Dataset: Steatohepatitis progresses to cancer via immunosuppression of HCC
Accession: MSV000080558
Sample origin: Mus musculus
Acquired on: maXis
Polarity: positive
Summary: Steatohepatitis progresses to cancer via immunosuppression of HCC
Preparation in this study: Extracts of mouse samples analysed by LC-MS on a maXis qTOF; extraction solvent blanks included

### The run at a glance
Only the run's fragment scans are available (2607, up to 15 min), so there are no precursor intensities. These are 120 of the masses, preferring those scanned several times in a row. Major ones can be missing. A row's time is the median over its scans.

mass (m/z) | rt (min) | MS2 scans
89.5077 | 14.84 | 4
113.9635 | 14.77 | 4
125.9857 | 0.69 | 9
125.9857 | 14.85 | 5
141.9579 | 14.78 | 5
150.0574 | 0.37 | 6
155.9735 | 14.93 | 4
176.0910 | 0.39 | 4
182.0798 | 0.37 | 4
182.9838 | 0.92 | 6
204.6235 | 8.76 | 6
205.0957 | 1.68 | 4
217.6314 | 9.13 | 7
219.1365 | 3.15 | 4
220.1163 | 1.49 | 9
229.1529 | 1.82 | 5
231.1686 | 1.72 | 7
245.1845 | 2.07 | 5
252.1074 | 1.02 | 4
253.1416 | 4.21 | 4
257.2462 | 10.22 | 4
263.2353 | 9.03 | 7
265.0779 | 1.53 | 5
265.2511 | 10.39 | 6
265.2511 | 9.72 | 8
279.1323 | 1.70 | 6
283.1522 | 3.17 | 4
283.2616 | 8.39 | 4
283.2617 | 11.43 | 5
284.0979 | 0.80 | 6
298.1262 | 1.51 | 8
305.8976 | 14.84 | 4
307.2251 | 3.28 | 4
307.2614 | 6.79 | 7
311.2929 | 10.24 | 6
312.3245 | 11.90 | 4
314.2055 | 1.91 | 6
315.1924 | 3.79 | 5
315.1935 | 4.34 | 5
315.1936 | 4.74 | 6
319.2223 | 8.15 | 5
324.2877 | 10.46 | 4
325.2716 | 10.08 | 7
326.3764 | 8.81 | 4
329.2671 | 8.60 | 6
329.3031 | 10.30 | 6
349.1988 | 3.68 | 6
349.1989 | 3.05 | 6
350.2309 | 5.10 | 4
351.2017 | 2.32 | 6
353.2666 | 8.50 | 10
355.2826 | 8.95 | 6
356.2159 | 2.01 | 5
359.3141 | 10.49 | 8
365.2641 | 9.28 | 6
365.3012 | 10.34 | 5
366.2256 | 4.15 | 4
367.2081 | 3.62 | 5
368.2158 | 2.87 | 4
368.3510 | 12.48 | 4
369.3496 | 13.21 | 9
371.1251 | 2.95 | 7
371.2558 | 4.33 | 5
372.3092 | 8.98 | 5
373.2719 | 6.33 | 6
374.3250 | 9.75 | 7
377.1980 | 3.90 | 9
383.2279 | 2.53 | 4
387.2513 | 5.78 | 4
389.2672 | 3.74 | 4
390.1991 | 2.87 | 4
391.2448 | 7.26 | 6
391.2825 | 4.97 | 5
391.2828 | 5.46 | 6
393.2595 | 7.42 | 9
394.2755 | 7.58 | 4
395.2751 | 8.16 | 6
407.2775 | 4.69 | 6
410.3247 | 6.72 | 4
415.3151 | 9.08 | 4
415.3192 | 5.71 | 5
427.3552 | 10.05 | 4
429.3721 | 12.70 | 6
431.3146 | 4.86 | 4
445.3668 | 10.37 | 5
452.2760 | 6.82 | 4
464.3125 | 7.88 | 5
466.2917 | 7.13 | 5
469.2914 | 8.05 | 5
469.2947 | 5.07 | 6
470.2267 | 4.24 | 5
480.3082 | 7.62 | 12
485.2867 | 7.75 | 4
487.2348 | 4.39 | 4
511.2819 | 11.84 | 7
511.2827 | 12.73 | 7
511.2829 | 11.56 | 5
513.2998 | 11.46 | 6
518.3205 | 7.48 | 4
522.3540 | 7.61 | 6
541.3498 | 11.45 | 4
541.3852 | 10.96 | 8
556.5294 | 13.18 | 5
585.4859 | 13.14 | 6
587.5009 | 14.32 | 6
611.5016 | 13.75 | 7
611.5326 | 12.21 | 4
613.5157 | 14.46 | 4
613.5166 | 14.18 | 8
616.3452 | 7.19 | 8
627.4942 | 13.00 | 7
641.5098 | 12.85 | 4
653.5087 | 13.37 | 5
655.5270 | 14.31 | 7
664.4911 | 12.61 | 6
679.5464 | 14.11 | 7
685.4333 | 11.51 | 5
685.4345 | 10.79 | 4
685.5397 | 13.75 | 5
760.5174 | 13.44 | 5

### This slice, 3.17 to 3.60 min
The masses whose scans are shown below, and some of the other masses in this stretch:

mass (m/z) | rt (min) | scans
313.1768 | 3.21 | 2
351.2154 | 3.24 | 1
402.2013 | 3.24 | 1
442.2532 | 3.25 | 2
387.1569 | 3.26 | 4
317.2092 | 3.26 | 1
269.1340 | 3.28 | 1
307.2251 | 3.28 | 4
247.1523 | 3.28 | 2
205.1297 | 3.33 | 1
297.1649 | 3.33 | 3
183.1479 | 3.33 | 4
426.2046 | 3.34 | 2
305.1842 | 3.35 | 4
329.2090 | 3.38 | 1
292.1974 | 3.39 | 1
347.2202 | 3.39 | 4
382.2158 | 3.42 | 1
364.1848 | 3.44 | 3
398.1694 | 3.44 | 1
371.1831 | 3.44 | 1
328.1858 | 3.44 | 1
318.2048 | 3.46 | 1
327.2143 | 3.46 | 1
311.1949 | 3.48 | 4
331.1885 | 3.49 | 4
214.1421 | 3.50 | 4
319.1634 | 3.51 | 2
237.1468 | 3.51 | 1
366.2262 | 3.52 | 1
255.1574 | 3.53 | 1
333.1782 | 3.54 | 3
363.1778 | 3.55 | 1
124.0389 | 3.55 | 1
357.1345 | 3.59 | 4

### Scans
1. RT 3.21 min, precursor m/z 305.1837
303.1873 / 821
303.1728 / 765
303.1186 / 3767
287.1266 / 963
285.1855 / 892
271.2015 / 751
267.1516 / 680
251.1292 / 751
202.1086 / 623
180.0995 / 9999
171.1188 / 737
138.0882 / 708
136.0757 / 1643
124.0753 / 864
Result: Ion formula probably C17H25N2O3+. A better scan would help confirm this. Much of the strong signal is not assigned to this ion.

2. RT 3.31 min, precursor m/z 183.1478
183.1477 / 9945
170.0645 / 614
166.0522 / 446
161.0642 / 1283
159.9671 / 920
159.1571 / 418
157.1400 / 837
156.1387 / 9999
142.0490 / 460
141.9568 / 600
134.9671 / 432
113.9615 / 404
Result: Ion C10H19N2O+, likely [M+H]+ of C10H18N2O; structure open. A better scan would help confirm this.
Fragment ions: 156.1387 C9H18NO+ | 183.1477 C10H19N2O+ precursor

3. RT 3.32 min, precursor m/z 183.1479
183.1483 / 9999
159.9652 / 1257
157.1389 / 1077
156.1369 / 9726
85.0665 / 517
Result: Ion C10H19N2O+, likely [M+H]+ of C10H18N2O; structure open. A better scan would help confirm this.
Fragment ions: 156.1369 C9H18NO+ | 183.1483 C10H19N2O+ precursor

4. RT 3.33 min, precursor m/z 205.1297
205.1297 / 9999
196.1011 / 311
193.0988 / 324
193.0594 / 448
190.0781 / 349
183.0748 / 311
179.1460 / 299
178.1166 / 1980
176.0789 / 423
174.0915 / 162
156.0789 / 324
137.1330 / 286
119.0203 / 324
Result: Elutes with scan 2, and together they fit one molecule, C10H18N2O, as [M+H]+ there and [M+Na]+ here. That would make the ion C10H18N2NaO+.

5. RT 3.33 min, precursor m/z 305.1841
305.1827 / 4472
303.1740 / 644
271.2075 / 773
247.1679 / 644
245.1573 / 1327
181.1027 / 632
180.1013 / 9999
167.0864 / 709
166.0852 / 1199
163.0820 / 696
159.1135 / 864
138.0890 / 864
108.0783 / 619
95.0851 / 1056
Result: Ion formula probably C17H25N2O3+. A better scan would help confirm this.
Fragment ions: 95.0851 C7H11+ | 159.1135 C7H15N2O2+ | 166.0852 C9H12NO2+ | 167.0864 C13H11+ | 180.1013 C10H14NO2+ | 247.1679 C16H23O2+ | 305.1827 C17H25N2O3+ precursor

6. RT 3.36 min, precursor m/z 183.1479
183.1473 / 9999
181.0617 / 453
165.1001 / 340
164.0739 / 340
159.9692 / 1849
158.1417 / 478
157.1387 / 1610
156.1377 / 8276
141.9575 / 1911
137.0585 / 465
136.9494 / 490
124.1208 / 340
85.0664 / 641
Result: Ion C10H19N2O+, likely [M+H]+ of C10H18N2O; structure open. A better scan would help confirm this.
Fragment ions: 156.1377 C9H18NO+ | 183.1473 C10H19N2O+ precursor

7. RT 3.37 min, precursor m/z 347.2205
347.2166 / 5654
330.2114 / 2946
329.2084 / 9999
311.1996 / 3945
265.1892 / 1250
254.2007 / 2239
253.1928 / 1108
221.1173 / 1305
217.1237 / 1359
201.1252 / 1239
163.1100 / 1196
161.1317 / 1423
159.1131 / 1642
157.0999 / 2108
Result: Precursor loses H2O to 329.2084, 2 H2O to 311.1996.

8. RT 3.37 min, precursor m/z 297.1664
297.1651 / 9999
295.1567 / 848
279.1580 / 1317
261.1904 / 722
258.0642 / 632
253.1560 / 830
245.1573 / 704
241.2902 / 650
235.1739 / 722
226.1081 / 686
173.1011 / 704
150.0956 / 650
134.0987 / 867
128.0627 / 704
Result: Ion formula probably C14H26NaO5+. Another ion of the same compound would help confirm this.

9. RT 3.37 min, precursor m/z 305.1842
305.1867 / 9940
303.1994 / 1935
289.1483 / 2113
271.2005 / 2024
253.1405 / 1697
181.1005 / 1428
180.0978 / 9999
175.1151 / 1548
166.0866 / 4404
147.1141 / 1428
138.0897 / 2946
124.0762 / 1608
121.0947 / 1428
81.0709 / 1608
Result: Ion formula probably C17H25N2O3+. A better scan would help confirm this.

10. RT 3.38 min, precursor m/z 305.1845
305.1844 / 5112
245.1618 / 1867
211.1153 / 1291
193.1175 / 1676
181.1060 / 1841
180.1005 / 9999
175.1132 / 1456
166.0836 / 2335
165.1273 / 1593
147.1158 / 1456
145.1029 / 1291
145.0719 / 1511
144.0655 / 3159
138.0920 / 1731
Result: The ion is C17H25N2O3+. A better scan would help confirm this.
Fragment ions: 138.0920 C8H12NO+ | 144.0655 C6H10NO3+ | 147.1158 C11H15+ | 165.1273 C11H17O+ | 180.1005 C10H14NO2+ | 245.1618 C15H21N2O+ | 305.1844 C17H25N2O3+ precursor

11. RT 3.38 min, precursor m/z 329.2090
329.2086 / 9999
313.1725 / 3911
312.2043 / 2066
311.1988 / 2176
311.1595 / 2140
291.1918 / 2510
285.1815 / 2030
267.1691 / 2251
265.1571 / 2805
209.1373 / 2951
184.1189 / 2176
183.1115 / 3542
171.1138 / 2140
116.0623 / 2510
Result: Ion formula probably C19H30NaO3+. Another ion of the same compound would help confirm this.

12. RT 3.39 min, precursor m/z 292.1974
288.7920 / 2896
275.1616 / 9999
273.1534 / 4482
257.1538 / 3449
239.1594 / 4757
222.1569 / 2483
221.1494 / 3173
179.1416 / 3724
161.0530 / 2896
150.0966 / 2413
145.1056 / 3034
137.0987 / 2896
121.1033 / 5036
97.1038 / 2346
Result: No annotation.

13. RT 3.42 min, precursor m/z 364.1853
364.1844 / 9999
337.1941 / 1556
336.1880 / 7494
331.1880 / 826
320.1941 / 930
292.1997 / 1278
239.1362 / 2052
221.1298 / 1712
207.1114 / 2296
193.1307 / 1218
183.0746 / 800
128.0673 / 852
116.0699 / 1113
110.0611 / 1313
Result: The ion is C18H26N3O5+. A better scan would help confirm this.
Fragment ions: 110.0611 C6H8NO+ | 116.0699 C5H10NO2+ | 183.0746 C8H11N2O3+ | 207.1114 C11H15N2O2+ | 239.1362 C12H19N2O3+ | 292.1997 C16H26N3O2+ | 320.1941 C17H26N3O3+ | 336.1880 C17H26N3O4+ | 364.1844 C18H26N3O5+ precursor

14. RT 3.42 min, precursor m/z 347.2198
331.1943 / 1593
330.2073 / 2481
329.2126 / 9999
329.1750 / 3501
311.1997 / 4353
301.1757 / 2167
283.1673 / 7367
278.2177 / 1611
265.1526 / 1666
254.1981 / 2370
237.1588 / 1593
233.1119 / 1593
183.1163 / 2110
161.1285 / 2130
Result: Precursor loses 2 H2O to 311.1997.

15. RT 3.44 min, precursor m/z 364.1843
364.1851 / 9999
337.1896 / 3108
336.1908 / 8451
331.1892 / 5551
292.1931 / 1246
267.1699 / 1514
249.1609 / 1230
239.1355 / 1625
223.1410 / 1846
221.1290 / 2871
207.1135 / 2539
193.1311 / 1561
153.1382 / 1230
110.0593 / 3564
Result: The ion is C18H26N3O5+. A better scan would help confirm this.
Fragment ions: 110.0593 C6H8NO+ | 153.1382 C9H17N2+ | 193.1311 C11H17N2O+ | 207.1135 C11H15N2O2+ | 221.1290 C12H17N2O2+ | 249.1609 C14H21N2O2+ | 267.1699 C14H23N2O3+ | 336.1908 C17H26N3O4+ | 364.1851 C18H26N3O5+ precursor

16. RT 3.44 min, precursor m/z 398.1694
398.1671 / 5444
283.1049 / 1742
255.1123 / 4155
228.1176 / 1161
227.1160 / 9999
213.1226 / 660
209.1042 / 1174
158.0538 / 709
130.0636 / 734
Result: Ion C21H24N3O5+, likely [M+H]+ of C21H23N3O5; structure open.
Fragment ions: 130.0636 C9H8N+ | 213.1226 C10H17N2O3+ | 227.1160 C14H15N2O+ | 255.1123 C15H15N2O2+ | 283.1049 C16H15N2O3+ | 398.1671 C21H24N3O5+ precursor
Ranked candidates for C21H23N3O5 [M+H]+: O=C(Cc1c[nH]c2ccccc12)C(=O)N1CCCC1C(=O)N1CCCC1C(=O)O (in silico) 0.21 | none of these 0.79

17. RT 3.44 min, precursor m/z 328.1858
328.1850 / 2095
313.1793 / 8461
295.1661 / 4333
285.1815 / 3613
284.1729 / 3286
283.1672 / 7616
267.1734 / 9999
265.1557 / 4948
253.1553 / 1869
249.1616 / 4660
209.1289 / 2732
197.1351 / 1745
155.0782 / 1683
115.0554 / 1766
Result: Precursor loses HNCO to 285.1815, CH3NO to 283.1672, C2H5NO2 to 253.1553. Candidate ion formulas, none certain: C20H26NO3+ 0.16.

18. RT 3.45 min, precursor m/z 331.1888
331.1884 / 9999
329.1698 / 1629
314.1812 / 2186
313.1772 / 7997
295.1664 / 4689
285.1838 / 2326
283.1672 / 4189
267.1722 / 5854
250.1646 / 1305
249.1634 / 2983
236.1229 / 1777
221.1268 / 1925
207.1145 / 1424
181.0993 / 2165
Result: Ion C20H27O4+, likely [M+H]+ of C20H26O4; structure open.
Fragment ions: 181.0993 C14H13+ | 249.1634 C19H21+ | 267.1722 C19H23O+ | 283.1672 C19H23O2+ | 285.1838 C19H25O2+ | 295.1664 C20H23O2+ | 313.1772 C20H25O3+ | 331.1884 C20H27O4+ precursor

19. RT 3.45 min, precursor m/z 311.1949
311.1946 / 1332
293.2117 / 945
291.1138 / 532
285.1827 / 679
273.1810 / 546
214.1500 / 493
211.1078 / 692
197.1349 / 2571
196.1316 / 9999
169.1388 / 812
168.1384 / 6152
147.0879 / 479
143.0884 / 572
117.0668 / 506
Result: Ion C16H27N2O4+, likely [M+H]+ of C16H26N2O4; structure open. A better scan would help confirm this.
Fragment ions: 117.0668 C4H9N2O2+ | 168.1384 C10H18NO+ | 196.1316 C11H18NO2+ | 211.1078 C10H15N2O3+ | 273.1810 C13H25N2O4+ | 285.1827 C14H25N2O4+ | 311.1946 C16H27N2O4+ precursor

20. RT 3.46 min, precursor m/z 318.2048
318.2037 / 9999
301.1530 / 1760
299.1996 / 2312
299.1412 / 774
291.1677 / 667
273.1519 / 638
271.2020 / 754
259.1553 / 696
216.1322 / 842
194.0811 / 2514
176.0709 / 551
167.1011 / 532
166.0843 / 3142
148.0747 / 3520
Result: Ion formula probably C19H28NO3+.

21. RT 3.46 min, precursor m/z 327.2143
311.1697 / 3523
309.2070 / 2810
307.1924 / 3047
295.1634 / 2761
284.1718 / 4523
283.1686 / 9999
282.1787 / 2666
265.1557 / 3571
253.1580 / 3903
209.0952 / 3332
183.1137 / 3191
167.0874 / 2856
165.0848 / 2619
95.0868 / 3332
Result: Low-mass fragments fit 95.0868 C7H11+.

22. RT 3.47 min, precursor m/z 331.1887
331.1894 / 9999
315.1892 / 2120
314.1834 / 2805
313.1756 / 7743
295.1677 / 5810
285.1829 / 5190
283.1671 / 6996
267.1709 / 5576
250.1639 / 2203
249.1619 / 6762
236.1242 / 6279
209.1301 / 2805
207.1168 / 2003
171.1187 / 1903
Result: Ion C20H27O4+, likely [M+H]+ of C20H26O4; structure open.
Fragment ions: 209.1301 C16H17+ | 249.1619 C19H21+ | 267.1709 C19H23O+ | 283.1671 C19H23O2+ | 285.1829 C19H25O2+ | 295.1677 C20H23O2+ | 331.1894 C20H27O4+ precursor

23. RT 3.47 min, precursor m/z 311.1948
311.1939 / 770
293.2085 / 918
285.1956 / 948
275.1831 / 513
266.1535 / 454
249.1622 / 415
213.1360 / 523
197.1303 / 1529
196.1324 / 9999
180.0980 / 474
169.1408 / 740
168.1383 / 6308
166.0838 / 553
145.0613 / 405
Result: Ion C16H27N2O4+, likely [M+H]+ of C16H26N2O4; structure open. A better scan would help confirm this.
Fragment ions: 145.0613 C5H9N2O3+ | 168.1383 C10H18NO+ | 196.1324 C11H18NO2+ | 197.1303 C15H17+ | 311.1939 C16H27N2O4+ precursor

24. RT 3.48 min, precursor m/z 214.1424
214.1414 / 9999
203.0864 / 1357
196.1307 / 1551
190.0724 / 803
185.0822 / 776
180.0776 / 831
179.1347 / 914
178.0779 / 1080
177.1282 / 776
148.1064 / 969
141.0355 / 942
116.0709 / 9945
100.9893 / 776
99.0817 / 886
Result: Ion C11H20NO3+, likely [M+H]+ of C11H19NO3; structure open.
Fragment ions: 99.0817 C6H11O+ | 116.0709 C5H10NO2+ | 196.1307 C11H18NO2+ | 214.1414 C11H20NO3+ precursor

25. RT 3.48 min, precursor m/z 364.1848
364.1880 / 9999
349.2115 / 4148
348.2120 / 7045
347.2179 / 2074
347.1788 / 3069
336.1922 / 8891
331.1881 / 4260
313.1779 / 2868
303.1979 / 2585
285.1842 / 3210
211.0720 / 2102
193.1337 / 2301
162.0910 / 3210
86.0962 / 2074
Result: The ion is C18H26N3O5+. A better scan would help confirm this.

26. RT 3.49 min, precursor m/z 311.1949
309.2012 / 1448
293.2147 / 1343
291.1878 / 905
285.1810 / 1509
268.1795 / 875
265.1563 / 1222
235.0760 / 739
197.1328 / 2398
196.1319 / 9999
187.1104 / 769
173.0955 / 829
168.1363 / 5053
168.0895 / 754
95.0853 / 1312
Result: Ion C16H27N2O4+, likely [M+H]+ of C16H26N2O4; structure open. A better scan would help confirm this.
Fragment ions: 95.0853 C7H11+ | 168.1363 C10H18NO+ | 187.1104 C13H15O+ | 196.1319 C11H18NO2+ | 265.1563 C14H21N2O3+ | 285.1810 C14H25N2O4+

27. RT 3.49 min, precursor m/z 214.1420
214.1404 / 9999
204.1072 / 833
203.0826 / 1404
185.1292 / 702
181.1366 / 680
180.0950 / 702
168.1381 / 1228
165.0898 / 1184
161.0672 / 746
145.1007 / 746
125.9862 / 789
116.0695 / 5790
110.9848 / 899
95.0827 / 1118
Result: Precursor loses CH2O2 to 168.1381. Candidate ion formulas, none certain: C11H20NO3+ 0.58. Top candidate: [M+H]+ of C11H19NO3. Under C11H20NO3+: fragment formulas: 168.1381 C10H18NO+, 165.0898 C10H13O2+, 116.0695 C5H10NO2+.

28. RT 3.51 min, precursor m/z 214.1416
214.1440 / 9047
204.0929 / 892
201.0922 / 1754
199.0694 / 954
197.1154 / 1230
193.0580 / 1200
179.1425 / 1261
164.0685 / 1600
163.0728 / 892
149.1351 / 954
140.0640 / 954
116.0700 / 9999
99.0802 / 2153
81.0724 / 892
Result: Ion formula probably C11H20NO3+. Likely class: Carboxylic acids and derivatives.
Fragment ions: 99.0802 C6H11O+ | 116.0700 C5H10NO2+ | 197.1154 C11H17O3+ | 214.1440 C11H20NO3+ precursor

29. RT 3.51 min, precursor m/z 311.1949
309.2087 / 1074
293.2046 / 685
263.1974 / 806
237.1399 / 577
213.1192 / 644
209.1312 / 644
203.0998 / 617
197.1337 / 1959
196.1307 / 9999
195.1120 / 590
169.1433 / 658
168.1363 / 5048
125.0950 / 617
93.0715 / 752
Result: Ion C16H27N2O4+, likely [M+H]+ of C16H26N2O4; structure open. Likely class: Carboxylic acids and derivatives.
Fragment ions: 125.0950 C8H13O+ | 168.1363 C10H18NO+ | 195.1120 C10H15N2O2+ | 196.1307 C11H18NO2+
Ranked candidates for C16H26N2O4 [M+H]+: CC(C)(C)CC(=O)N1CCCC1C(=O)N1CCC(C(=O)O)C1 0.13 | CCCCCC(=O)N1CCCC1C(=O)N1CCCC1C(=O)O (in silico) 0.06 | none of these 0.81

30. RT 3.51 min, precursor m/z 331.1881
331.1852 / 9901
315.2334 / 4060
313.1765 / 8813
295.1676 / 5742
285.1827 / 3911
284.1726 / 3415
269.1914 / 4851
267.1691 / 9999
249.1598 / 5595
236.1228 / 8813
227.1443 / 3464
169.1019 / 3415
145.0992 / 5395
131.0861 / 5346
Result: Precursor loses H2O to 313.1765, 2 H2O to 295.1676, CH2O2 to 285.1827. Candidate ion formulas, none certain: C15H27N2O6+ 0.18.

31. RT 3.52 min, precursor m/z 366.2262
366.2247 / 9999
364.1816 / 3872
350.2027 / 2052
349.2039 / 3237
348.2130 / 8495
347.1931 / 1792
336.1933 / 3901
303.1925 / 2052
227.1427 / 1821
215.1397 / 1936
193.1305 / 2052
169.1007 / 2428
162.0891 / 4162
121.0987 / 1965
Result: Ion formula probably C20H32NO5+.
Fragment ions: 169.1007 C13H13+ | 303.1925 C19H27O3+ | 348.2130 C20H30NO4+ | 366.2247 C20H32NO5+ precursor

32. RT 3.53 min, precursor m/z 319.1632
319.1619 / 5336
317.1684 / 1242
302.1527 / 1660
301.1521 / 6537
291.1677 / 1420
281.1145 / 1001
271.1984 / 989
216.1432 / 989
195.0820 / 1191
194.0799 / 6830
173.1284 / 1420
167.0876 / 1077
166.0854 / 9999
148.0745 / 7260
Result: Ion C17H23N2O4+, likely [M+H]+ of C17H22N2O4; structure open.
Fragment ions: 148.0745 C9H10NO+ | 166.0854 C9H12NO2+ | 173.1284 C8H17N2O2+ | 194.0799 C10H12NO3+ | 291.1677 C16H23N2O3+ | 301.1521 C17H21N2O3+ | 319.1619 C17H23N2O4+ precursor

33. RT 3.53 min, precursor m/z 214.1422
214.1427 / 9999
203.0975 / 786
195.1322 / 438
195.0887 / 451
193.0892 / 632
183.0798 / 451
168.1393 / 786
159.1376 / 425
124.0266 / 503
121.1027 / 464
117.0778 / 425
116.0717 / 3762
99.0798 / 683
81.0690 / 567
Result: Ion C11H20NO3+, likely [M+H]+ of C11H19NO3; structure open.

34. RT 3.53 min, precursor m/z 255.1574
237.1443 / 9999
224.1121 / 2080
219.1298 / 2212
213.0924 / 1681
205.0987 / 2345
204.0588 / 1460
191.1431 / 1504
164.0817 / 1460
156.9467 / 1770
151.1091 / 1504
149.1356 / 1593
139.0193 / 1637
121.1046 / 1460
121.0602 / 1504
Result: Precursor loses CH2O2 + H2O to 191.1431.

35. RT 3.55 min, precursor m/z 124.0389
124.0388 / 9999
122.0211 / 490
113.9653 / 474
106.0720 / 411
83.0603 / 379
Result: The ion is C6H6NO2+. A better scan would help confirm this.

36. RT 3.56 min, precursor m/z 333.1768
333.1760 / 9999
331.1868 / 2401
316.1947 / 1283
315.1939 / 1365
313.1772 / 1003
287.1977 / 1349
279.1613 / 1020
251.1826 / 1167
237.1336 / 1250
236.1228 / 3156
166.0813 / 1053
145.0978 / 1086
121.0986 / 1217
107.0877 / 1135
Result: Elutes with scan 19, and together they fit one molecule, C16H26N2O4, as [M+H]+ there and [M+Na]+ here. That would make the ion C16H26N2NaO4+.
Fragment ions: 236.1228 C11H19NNaO3+ | 333.1760 C16H26N2NaO4+ precursor

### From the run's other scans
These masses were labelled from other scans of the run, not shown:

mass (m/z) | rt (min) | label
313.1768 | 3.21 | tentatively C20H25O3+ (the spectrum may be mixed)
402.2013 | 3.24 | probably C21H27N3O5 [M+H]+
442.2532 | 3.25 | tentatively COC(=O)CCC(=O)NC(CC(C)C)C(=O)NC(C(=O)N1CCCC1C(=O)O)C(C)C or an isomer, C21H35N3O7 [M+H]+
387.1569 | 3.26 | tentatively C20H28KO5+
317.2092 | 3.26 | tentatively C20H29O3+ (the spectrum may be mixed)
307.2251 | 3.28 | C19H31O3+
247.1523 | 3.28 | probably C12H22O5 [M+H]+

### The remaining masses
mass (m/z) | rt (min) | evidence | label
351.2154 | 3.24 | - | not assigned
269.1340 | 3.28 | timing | probably [M+Na]+ of the molecule that gives 247.1523 (C12H22O5)
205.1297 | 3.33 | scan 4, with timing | probably [M+Na]+ of the molecule that gives 183.1479 (C10H18N2O)
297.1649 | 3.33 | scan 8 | tentatively C14H26NaO5+
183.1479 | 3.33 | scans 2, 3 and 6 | probably C10H18N2O [M+H]+
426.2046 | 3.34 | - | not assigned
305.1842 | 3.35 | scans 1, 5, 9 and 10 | tentatively C17H25N2O3+ (the spectrum may be mixed)
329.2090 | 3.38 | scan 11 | tentatively C19H30NaO3+
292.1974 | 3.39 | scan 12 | not assigned
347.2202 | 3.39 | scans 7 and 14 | not assigned
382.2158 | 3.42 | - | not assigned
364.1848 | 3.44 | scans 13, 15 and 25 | probably C18H26N3O5+
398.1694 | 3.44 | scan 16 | probably C21H23N3O5 [M+H]+
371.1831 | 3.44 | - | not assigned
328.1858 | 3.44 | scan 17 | not assigned
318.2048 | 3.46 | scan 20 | tentatively C19H28NO3+
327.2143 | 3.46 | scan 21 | not assigned
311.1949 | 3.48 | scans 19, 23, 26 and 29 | probably C16H26N2O4 [M+H]+
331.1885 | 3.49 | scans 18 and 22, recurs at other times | probably C20H26O4 [M+H]+ (perhaps background, or a peak's tail)
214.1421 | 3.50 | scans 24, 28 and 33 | probably C11H19NO3 [M+H]+
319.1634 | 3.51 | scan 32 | probably C17H22N2O4 [M+H]+
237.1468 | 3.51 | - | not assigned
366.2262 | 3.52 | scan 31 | tentatively C20H32NO5+
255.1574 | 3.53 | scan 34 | not assigned
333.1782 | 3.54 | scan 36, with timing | probably [M+Na]+ of the molecule that gives 311.1949 (C16H26N2O4)
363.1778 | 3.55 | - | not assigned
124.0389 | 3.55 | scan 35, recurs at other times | probably C6H6NO2+ (perhaps background, or a peak's tail)
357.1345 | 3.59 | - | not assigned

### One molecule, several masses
- At 3.28 min, 2 masses probably come from one molecule, C12H22O5: 247.1523 [M+H]+ and 269.1340 [M+Na]+.
- At 3.33 min, 2 masses probably come from one molecule, C10H18N2O: 183.1479 [M+H]+ and 205.1297 [M+Na]+.
- At 3.48 min, 2 masses probably come from one molecule, C16H26N2O4: 311.1949 [M+H]+ and 333.1782 [M+Na]+.